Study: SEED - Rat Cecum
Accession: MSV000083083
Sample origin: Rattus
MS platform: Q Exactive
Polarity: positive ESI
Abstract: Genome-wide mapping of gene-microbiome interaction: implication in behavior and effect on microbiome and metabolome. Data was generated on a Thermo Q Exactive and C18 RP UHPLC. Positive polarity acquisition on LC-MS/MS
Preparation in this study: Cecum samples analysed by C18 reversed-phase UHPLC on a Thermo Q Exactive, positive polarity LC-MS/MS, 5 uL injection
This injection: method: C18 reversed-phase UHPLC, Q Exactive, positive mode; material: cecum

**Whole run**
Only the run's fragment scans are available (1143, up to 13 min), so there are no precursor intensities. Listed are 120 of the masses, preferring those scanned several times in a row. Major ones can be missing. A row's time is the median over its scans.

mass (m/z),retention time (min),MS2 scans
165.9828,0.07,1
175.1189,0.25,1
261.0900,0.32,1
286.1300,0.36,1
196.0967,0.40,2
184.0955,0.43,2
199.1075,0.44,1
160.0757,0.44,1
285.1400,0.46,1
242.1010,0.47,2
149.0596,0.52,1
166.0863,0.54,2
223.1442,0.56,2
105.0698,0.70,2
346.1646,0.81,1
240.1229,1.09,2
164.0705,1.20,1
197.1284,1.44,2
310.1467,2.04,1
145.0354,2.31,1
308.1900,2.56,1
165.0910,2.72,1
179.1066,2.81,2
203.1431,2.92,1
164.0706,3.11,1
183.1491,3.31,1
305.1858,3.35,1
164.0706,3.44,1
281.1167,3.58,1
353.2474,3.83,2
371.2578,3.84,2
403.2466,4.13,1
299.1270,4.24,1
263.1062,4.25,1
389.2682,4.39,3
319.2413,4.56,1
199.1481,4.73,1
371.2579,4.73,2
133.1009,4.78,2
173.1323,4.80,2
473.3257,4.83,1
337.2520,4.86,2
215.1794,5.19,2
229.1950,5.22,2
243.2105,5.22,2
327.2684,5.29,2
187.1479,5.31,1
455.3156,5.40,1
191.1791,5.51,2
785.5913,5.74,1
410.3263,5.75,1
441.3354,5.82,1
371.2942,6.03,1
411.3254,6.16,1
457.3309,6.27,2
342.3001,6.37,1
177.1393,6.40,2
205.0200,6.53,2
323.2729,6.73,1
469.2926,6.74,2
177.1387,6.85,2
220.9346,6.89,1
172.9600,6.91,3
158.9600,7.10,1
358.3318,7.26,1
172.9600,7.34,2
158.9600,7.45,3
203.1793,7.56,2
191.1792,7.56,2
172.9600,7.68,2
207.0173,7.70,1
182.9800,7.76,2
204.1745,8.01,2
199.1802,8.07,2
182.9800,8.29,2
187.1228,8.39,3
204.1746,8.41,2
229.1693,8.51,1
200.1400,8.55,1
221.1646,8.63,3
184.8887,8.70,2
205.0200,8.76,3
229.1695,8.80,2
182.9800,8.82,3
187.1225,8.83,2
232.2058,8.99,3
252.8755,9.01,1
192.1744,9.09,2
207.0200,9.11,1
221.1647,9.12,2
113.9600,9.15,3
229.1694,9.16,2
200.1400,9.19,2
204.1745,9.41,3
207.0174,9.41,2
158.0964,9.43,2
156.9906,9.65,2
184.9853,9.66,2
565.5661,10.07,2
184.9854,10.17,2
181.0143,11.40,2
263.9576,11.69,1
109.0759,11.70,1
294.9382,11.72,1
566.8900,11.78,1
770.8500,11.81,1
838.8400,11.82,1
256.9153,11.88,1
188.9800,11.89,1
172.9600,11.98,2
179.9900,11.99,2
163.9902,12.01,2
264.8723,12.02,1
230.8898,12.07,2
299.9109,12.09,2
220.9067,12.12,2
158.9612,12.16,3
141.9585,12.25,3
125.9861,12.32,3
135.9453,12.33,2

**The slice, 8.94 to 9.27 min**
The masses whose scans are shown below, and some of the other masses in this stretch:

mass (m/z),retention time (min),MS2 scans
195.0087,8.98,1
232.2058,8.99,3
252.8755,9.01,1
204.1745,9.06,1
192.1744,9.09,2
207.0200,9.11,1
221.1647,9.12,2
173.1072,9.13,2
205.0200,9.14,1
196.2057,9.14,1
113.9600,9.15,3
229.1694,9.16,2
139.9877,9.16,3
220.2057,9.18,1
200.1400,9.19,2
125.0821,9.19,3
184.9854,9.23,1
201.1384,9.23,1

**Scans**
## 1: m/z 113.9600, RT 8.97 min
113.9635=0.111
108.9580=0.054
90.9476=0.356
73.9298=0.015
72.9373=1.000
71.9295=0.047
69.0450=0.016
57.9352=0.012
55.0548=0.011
Likely inorganic or metal-containing ion.

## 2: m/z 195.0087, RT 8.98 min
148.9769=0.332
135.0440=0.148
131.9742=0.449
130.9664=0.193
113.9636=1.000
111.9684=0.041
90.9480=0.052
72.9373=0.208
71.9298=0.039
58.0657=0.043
Likely inorganic or metal-containing ion.

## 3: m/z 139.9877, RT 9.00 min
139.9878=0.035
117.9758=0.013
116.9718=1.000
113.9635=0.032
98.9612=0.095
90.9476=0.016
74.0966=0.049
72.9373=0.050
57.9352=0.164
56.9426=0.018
Likely inorganic or metal-containing ion. This scan alone may not settle the call.

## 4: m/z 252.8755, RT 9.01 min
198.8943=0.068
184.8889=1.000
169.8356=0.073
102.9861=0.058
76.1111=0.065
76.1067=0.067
Likely inorganic or metal-containing ion.

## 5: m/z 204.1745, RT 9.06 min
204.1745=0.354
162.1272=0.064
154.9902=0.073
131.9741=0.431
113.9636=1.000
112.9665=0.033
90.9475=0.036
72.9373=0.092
Best ion formula, uncertain: C14H22N+. This spectrum alone may not be enough to confirm it. Some main peaks are unassigned, so the spectrum may be mixed.

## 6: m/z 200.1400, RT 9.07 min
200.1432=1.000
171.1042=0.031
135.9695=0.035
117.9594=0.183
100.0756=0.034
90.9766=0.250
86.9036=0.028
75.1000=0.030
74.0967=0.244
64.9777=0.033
Small ions: 100.0756 C5H10NO+, 74.0967 C4H12N+.

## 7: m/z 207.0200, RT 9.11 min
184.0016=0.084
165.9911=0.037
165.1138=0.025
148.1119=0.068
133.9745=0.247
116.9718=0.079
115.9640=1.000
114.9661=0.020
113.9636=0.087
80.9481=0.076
Likely inorganic or metal-containing ion. This scan alone may not settle the call.

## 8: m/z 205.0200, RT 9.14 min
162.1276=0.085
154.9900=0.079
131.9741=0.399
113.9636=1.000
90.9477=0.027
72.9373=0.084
Likely inorganic or metal-containing ion.

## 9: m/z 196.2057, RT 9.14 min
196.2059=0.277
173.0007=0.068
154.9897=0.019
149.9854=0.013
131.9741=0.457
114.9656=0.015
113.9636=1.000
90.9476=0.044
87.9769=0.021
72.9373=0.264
Likely inorganic or metal-containing ion.

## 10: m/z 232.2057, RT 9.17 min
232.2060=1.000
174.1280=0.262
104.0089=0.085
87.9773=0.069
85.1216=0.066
C16H26N+; most likely C16H25N as [M+H]+. No structure assigned.
Peak formulas, by exact mass:
  174.1280 C12H16N+
  232.2060 C16H26N+ precursor

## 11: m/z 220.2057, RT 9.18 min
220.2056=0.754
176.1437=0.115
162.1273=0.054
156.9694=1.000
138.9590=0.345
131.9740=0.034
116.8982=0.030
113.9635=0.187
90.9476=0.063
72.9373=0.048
Likely inorganic or metal-containing ion.

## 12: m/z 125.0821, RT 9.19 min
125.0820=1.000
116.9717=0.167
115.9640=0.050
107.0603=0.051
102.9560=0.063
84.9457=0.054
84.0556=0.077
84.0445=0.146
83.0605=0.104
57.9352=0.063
Best ion formula, uncertain: C5H9N4+.

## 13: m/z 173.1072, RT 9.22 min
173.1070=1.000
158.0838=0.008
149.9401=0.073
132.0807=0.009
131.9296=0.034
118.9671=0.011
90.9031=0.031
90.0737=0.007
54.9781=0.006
Likely inorganic or metal-containing ion.

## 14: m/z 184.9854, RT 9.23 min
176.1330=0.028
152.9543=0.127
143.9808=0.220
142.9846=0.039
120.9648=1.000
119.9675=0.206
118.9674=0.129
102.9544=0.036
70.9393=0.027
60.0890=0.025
Likely inorganic or metal-containing ion.

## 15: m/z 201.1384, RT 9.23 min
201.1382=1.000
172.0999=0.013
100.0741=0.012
C13H17N2+; most likely C13H16N2 as [M+H]+. No structure assigned. This scan alone may not settle the call.
Peak formulas, by exact mass:
  172.0999 C11H12N2+•
  201.1382 C13H17N2+ precursor

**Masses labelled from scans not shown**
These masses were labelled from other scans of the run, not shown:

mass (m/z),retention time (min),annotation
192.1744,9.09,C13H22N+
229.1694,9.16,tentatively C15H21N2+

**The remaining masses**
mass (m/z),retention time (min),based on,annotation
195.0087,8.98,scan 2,probably an inorganic or metal-containing ion
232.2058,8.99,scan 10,probably C16H25N [M+H]+
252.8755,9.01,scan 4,probably an inorganic or metal-containing ion
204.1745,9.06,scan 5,tentatively C14H22N+ (the spectrum may be mixed)
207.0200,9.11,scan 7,probably an inorganic or metal-containing ion
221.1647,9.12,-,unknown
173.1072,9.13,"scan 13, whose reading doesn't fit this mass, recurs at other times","unknown (perhaps background, or a peak's tail)"
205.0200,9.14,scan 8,probably an inorganic or metal-containing ion
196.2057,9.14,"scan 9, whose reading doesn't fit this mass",unknown
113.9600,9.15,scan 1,probably an inorganic or metal-containing ion
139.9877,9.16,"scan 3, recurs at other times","probably an inorganic or metal-containing ion (perhaps background, or a peak's tail)"
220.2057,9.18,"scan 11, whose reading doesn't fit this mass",unknown
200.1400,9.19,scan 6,unknown
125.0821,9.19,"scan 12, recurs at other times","tentatively C5H9N4+ (perhaps background, or a peak's tail)"
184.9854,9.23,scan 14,probably an inorganic or metal-containing ion
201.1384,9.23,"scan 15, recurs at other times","probably C13H16N2 [M+H]+ (perhaps background, or a peak's tail)"